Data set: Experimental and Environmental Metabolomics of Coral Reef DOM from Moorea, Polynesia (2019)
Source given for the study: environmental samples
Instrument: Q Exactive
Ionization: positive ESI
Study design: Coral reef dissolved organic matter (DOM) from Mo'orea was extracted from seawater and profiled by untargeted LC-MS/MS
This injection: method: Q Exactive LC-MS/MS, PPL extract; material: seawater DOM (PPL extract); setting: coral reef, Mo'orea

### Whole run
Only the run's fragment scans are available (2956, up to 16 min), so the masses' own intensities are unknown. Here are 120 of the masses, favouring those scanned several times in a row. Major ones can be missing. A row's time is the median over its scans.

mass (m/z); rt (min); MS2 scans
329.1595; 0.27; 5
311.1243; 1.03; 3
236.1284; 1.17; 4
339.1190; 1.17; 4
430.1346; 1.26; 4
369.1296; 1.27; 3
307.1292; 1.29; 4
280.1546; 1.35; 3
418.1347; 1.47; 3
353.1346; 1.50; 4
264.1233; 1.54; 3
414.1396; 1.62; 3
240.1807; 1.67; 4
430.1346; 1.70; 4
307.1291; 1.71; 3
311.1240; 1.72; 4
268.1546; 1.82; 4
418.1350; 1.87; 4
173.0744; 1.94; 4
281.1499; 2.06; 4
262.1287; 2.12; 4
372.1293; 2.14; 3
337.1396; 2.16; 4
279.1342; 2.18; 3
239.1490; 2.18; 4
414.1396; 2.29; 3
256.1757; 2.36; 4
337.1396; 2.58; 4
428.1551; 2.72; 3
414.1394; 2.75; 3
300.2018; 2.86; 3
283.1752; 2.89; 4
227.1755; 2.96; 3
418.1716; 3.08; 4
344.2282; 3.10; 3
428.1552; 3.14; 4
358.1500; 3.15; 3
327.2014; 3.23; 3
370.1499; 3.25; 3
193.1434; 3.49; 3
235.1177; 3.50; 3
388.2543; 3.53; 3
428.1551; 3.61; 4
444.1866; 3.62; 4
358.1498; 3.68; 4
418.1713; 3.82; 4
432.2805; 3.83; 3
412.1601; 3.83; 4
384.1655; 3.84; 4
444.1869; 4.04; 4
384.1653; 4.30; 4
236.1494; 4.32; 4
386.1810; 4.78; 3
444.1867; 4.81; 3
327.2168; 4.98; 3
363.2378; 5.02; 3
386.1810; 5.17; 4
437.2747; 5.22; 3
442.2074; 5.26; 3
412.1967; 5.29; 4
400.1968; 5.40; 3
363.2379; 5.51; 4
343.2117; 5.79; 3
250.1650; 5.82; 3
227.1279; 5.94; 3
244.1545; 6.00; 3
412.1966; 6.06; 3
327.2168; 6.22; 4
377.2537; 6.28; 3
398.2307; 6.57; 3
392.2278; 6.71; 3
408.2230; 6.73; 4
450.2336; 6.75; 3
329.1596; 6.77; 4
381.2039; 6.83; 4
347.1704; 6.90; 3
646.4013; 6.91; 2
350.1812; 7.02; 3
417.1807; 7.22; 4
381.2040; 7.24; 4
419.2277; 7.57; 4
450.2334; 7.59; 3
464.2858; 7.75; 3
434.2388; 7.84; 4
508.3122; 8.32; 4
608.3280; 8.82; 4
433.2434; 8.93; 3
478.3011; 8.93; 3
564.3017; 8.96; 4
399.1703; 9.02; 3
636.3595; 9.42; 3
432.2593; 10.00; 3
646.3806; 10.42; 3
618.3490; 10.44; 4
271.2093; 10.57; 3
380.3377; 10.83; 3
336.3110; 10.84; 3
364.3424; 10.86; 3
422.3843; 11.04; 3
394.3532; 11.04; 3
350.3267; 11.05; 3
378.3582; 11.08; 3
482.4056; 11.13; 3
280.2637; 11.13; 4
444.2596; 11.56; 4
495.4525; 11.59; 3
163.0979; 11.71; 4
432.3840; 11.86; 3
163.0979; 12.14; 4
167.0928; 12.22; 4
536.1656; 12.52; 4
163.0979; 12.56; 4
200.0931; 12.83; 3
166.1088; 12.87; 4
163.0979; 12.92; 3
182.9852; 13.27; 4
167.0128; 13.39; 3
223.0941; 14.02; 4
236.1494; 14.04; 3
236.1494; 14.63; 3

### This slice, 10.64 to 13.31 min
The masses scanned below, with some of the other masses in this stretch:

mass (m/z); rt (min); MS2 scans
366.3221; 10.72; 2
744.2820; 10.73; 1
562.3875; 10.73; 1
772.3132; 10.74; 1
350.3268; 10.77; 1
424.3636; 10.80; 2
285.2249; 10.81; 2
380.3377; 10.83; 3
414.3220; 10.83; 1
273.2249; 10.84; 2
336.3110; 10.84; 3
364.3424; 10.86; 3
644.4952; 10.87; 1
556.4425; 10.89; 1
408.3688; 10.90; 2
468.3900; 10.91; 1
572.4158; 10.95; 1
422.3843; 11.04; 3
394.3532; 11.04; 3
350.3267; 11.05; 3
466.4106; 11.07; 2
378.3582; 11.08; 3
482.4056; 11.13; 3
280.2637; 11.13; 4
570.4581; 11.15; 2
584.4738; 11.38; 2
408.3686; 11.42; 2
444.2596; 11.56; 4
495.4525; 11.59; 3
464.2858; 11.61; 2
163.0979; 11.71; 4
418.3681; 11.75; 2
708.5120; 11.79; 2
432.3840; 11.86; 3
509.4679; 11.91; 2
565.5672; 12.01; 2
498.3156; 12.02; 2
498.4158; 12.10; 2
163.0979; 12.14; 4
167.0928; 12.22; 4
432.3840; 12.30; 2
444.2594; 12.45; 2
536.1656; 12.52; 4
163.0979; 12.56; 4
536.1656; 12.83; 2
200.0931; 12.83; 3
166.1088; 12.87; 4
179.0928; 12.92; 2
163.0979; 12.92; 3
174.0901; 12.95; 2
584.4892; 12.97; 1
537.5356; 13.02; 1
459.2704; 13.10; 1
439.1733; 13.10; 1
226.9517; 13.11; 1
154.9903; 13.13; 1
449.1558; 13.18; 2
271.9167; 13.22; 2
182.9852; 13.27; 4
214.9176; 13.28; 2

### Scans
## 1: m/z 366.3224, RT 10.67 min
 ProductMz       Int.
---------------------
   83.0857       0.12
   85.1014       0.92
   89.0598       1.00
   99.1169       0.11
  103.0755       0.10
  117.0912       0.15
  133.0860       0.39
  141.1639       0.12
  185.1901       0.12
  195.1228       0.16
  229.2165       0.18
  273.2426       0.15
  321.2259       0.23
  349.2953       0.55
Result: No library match. No formula scored well. Precursor loses NH3 to 349.2953. Small ions: 141.1639 C10H21+, 133.0860 C6H13O3+, 117.0912 C6H13O2+, 103.0755 C5H11O2+, 99.1169 C7H15+, 89.0598 C4H9O2+, 85.1014 C6H13+, 83.0857 C6H11+. Possible markers: 133.0860 (polyethylene glycol unit), 89.0598 (polyethylene glycol unit).

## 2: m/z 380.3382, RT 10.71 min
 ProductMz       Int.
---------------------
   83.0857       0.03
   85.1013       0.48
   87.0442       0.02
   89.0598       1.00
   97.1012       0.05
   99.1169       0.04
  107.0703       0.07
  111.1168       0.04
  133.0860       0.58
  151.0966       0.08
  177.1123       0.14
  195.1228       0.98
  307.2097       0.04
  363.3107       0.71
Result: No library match. No formula scored well. Precursor loses NH3 to 363.3107. Small ions: 151.0966 C6H15O4+, 133.0860 C6H13O3+, 107.0703 C4H11O3+, 89.0598 C4H9O2+, 85.1013 C6H13+. Possible markers: 133.0860 (polyethylene glycol unit), 89.0598 (polyethylene glycol unit).

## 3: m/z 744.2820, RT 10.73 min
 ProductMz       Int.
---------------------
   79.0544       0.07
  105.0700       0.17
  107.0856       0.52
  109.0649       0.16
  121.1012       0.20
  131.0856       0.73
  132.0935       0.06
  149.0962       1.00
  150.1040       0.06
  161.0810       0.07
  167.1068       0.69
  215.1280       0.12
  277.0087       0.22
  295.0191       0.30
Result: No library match. Ranked ion formulas (unconfirmed): C28H52NNaO18P+ 0.09. Small ions: 167.1068 C10H15O2+, 161.0810 C7H13O4+, 149.0962 C10H13O+, 131.0856 C10H11+, 121.1012 C9H13+, 109.0649 C7H9O+, 107.0856 C8H11+, 105.0700 C8H9+, 79.0544 C6H7+.

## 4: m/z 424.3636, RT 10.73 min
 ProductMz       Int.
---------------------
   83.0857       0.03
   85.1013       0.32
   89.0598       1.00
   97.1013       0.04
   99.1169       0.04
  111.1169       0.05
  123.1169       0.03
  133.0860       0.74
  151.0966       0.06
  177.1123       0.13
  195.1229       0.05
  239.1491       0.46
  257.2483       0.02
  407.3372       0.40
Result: Likely Laureth-5, CCCCCCCCCCCCOCCOCCOCCOCCOCCO or a close isomer (C22H46O6, [M+NH4]+). Likely class: Organooxygen compounds.
Assigned peaks:
  407.3372: C22H47O6+
  239.1491: C10H23O6+
  195.1229: C8H19O5+
  151.0966: C6H15O4+
  111.1169: C8H15+
  97.1013: C7H13+
  85.1013: C6H13+

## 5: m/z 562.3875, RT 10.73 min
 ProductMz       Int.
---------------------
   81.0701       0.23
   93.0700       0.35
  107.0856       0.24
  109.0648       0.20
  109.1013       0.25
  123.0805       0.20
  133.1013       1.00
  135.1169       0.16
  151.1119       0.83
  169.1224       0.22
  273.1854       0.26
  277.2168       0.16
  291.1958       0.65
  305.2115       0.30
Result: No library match. Ranked ion formulas (unconfirmed): C29H57NO7P+ 0.76. If right, neutral C29H56NO7P, [M+H]+. Under C29H57NO7P+: fragments: 305.2115 C19H29O3+, 291.1958 C18H27O3+, 277.2168 C18H29O2+, 273.1854 C18H25O2+, 169.1224 C10H17O2+, 151.1119 C10H15O+, 135.1169 C10H15+, 133.1013 C10H13+, 123.0805 C8H11O+, 109.1013 C8H13+, 109.0648 C7H9O+, 107.0856 C8H11+, 93.0700 C7H9+, 81.0701 C6H9+.

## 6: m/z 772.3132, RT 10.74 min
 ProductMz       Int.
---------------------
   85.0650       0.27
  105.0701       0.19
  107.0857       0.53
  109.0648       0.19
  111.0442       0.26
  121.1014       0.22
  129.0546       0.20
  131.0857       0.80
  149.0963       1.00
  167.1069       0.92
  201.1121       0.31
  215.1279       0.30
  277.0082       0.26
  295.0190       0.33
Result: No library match. No formula scored well. Small ions: 167.1069 C10H15O2+, 149.0963 C10H13O+, 131.0857 C10H11+, 121.1014 C9H13+, 111.0442 C6H7O2+, 109.0648 C7H9O+, 107.0857 C8H11+, 105.0701 C8H9+, 85.0650 C5H9O+.

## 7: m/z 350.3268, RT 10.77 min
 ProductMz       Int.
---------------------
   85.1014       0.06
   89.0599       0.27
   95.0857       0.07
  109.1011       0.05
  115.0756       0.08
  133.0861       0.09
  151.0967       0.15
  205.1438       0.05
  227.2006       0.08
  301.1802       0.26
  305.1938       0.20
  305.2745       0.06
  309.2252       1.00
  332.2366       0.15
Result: Ion formula probably C19H44NO4+.

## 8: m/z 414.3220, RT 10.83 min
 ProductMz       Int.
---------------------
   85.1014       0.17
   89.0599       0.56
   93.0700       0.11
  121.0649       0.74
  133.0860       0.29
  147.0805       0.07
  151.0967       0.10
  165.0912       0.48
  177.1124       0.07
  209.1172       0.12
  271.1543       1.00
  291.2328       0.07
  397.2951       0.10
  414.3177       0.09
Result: Likely formula C23H40O5 ([M+NH4]+, ion C23H44NO5+).
Assigned peaks:
  414.3177: C23H44NO5+ (precursor)
  397.2951: C23H41O5+
  271.1543: C14H23O5+
  209.1172: C12H17O3+
  165.0912: C10H13O2+
  151.0967: C6H15O4+
  147.0805: C10H11O+
  121.0649: C8H9O+
  93.0700: C7H9+
  85.1014: C6H13+

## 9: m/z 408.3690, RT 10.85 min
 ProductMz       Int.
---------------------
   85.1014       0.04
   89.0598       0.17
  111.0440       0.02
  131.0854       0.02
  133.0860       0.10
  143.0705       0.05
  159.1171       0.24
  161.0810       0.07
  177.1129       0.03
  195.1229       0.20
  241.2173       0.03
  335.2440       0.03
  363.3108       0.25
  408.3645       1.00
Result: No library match. No formula scored well. Precursor loses C2H7N to 363.3108. Small ions: 161.0810 C7H13O4+, 159.1171 C12H15+, 143.0705 C7H11O3+, 133.0860 C6H13O3+, 131.0854 C10H11+, 111.0440 C6H7O2+, 89.0598 C4H9O2+, 85.1014 C6H13+. Possible markers: 133.0860 (polyethylene glycol unit), 89.0598 (polyethylene glycol unit).

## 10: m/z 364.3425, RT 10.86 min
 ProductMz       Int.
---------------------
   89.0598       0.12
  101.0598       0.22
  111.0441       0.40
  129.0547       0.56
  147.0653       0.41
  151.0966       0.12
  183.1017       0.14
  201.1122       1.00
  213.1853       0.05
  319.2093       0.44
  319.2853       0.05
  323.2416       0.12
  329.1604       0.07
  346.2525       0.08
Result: Ion formula probably C20H46NO4+.

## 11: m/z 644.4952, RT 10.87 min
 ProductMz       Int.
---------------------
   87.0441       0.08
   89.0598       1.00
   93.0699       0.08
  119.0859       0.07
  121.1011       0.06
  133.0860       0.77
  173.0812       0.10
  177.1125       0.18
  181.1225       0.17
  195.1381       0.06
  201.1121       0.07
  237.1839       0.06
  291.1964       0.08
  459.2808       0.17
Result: Likely formula C32H66O11 ([M+NH4]+, ion C32H70NO11+). Likely class: Organooxygen compounds.
Chance of each structure for C32H66O11 [M+NH4]+:
  CCCCCCCCCCCCOCCOCCOCCOCCOCCOCCOCCOCCOCCOCCO (38%)
  not listed (62%)
Assigned peaks:
  459.2808: C20H43O11+
  291.1964: C18H27O3+
  201.1121: C10H17O4+
  195.1381: C12H19O2+
  181.1225: C11H17O2+
  177.1125: C8H17O4+
  173.0812: C8H13O4+
  133.0860: C6H13O3+
  121.1011: C9H13+
  119.0859: C9H11+
  93.0699: C7H9+
  89.0598: C4H9O2+
  87.0441: C4H7O2+

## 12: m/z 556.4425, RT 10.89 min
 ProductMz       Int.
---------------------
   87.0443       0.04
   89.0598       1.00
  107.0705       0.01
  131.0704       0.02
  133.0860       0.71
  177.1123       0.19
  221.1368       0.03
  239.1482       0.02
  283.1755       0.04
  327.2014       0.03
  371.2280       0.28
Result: Likely Octaethylene glycol monododecyl ether, CCCCCCCCCCCCOCCOCCOCCOCCOCCOCCOCCOCCO or a close isomer (C28H58O9, [M+NH4]+). Likely class: Organooxygen compounds.
Assigned peaks:
  371.2280: C16H35O9+
  177.1123: C8H17O4+
  133.0860: C6H13O3+
  89.0598: C4H9O2+

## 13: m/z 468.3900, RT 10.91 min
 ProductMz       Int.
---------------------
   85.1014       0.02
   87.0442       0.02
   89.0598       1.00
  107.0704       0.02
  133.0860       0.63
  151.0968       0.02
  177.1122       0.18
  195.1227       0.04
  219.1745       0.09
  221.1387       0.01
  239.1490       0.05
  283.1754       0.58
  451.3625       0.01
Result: Likely formula C24H50O7 ([M+NH4]+, ion C24H54NO7+). Likely class: Organooxygen compounds.
Chance of each structure for C24H50O7 [M+NH4]+:
  Hexaethylene glycol monododecyl ether, CCCCCCCCCCCCOCCOCCOCCOCCOCCOCCO (38%)
  CCCCCCCCCCC(C)OCCOCCOCCOCCOCCOCCO (in silico) (5%)
  not listed (57%)
Assigned peaks:
  283.1754: C12H27O7+
  239.1490: C10H23O6+
  219.1745: C15H23O+
  195.1227: C8H19O5+

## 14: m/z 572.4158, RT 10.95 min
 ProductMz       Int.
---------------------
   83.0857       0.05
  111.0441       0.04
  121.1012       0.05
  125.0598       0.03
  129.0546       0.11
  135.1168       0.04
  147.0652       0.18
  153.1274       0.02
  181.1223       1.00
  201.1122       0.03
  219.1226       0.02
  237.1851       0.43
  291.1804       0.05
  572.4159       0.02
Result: Ion formula probably C31H58NO8+.
Assigned peaks:
  572.4159: C31H58NO8+ (precursor)
  291.1804: C14H27O6+
  237.1851: C15H25O2+
  181.1223: C11H17O2+
  147.0652: C6H11O4+
  135.1168: C10H15+
  121.1012: C9H13+
  83.0857: C6H11+

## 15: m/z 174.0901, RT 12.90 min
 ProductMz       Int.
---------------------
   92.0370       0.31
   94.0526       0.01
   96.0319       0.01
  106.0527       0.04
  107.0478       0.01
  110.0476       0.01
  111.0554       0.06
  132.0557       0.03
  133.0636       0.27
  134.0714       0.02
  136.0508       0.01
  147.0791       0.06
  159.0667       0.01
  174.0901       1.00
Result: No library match. No formula scored well. Precursor loses HCN to 147.0791. Small ions: 134.0714 C7H8N3+, 132.0557 C7H6N3+.

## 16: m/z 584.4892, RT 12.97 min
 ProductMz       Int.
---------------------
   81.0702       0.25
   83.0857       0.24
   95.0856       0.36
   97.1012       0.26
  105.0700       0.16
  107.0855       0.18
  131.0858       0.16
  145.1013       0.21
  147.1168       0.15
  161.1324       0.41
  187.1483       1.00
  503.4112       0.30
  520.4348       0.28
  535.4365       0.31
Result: Ion formula probably C34H66NO6+.
Assigned peaks:
  535.4365: C33H59O5+
  503.4112: C32H55O4+
  187.1483: C14H19+
  161.1324: C12H17+
  147.1168: C11H15+
  145.1013: C11H13+
  131.0858: C10H11+
  107.0855: C8H11+
  105.0700: C8H9+
  97.1012: C7H13+
  95.0856: C7H11+
  83.0857: C6H11+
  81.0702: C6H9+

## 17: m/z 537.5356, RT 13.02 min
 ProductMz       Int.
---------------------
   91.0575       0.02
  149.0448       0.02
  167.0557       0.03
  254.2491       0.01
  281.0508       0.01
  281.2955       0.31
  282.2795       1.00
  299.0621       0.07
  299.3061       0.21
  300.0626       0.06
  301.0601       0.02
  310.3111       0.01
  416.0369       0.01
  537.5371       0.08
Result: Likely N-[2-(hexadecanoylamino)ethyl]hexadecanamide, CCCCCCCCCCCCCCCC(=O)NCCNC(=O)CCCCCCCCCCCCCCC or a close isomer (C34H68N2O2, [M+H]+). Likely class: Fatty Acyls.
Assigned peaks:
  537.5371: C34H69N2O2+ (precursor)
  299.3061: C18H39N2O+
  282.2795: C18H36NO+
  281.2955: C18H37N2+

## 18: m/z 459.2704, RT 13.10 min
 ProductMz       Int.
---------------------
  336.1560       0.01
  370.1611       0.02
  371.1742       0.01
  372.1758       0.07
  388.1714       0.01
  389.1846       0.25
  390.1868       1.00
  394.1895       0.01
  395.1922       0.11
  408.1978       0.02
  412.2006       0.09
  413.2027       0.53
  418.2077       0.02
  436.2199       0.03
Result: The ion is C22H39N2O8+. Another ion of the same compound would help confirm this. Much of the strong signal is not assigned to this ion.

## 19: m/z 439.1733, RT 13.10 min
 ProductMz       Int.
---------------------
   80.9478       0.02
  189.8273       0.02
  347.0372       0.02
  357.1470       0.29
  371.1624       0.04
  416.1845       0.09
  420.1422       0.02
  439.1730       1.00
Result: Ion formula probably C20H32KO8+. Another ion of the same compound would help confirm this.
Assigned peaks:
  439.1730: C20H32KO8+ (precursor)
  357.1470: C19H26KO4+

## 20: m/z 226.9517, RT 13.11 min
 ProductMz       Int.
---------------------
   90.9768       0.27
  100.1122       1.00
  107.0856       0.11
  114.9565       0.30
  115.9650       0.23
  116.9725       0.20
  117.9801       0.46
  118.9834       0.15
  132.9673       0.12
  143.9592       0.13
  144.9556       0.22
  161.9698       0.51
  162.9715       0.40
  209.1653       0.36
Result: Reads as salt cluster ion.

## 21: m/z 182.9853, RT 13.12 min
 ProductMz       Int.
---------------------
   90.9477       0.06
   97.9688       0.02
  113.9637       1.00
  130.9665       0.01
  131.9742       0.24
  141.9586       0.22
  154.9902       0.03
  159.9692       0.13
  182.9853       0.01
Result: Reads as inorganic or metal-containing ion.

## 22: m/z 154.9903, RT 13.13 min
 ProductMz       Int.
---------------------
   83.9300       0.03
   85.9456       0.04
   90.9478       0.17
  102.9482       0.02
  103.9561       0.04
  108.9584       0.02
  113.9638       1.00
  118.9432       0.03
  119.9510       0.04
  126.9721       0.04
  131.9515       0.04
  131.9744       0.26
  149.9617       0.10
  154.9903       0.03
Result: Reads as inorganic or metal-containing ion.

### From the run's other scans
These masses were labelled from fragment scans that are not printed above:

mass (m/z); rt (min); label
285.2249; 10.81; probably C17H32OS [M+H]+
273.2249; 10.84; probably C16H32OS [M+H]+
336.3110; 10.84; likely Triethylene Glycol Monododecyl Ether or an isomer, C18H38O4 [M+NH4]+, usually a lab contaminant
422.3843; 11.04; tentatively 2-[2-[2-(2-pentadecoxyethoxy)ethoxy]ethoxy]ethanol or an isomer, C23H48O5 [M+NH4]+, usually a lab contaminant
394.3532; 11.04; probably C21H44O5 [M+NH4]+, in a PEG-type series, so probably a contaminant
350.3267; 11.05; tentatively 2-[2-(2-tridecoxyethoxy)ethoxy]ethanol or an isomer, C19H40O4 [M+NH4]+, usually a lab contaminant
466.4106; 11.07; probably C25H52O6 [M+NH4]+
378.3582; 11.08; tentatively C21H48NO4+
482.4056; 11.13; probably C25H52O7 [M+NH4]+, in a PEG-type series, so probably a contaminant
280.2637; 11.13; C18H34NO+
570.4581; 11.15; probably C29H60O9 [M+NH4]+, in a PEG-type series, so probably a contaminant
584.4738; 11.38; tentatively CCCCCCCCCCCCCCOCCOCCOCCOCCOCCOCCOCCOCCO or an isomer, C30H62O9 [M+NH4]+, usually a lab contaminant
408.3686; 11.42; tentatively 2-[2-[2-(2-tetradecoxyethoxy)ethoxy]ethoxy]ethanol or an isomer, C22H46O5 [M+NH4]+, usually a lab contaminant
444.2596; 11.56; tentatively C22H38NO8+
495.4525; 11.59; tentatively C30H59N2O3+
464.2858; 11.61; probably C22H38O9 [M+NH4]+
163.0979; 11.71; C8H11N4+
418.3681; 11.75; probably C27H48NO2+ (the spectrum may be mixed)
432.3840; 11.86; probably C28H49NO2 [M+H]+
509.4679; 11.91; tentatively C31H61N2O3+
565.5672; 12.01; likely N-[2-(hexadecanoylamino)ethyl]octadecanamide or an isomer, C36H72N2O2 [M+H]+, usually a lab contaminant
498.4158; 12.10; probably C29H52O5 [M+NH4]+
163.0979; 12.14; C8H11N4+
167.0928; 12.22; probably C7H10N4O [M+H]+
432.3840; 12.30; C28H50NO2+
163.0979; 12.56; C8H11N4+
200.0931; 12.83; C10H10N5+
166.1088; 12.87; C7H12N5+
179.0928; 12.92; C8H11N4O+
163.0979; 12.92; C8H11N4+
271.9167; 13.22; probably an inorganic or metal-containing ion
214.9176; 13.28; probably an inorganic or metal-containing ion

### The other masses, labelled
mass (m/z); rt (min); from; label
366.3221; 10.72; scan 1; unknown
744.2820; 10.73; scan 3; unknown
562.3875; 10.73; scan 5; unknown
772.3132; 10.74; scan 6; unknown
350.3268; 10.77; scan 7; tentatively C19H44NO4+, in a PEG-type series, so probably a contaminant
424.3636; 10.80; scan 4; likely Laureth-5 or an isomer, C22H46O6 [M+NH4]+, usually a lab contaminant
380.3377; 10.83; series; likely a PEG-type polymer or detergent, in a series 44.026 Da apart in neutral mass
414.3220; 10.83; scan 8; probably C23H40O5 [M+NH4]+
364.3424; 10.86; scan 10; tentatively C20H46NO4+, in a PEG-type series, so probably a contaminant
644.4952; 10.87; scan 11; probably C32H66O11 [M+NH4]+, in a PEG-type series, so probably a contaminant
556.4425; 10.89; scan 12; likely Octaethylene glycol monododecyl ether or an isomer, C28H58O9 [M+NH4]+, usually a lab contaminant
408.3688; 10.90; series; likely a PEG-type polymer or detergent, in a series 44.026 Da apart in neutral mass
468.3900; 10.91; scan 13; probably C24H50O7 [M+NH4]+, in a PEG-type series, so probably a contaminant
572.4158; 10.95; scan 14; tentatively C31H58NO8+
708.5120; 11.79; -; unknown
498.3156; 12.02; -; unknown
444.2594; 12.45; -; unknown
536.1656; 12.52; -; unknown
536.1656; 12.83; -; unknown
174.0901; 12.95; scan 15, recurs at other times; unknown (perhaps background, or a peak's tail)
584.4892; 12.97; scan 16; tentatively C34H66NO6+
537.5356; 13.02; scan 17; likely N-[2-(hexadecanoylamino)ethyl]hexadecanamide or an isomer, C34H68N2O2 [M+H]+, usually a lab contaminant
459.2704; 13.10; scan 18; probably C22H39N2O8+ (the spectrum may be mixed)
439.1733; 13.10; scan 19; tentatively C20H32KO8+
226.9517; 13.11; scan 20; probably a salt cluster ion
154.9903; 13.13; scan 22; probably an inorganic or metal-containing ion
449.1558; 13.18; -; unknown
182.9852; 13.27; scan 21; probably an inorganic or metal-containing ion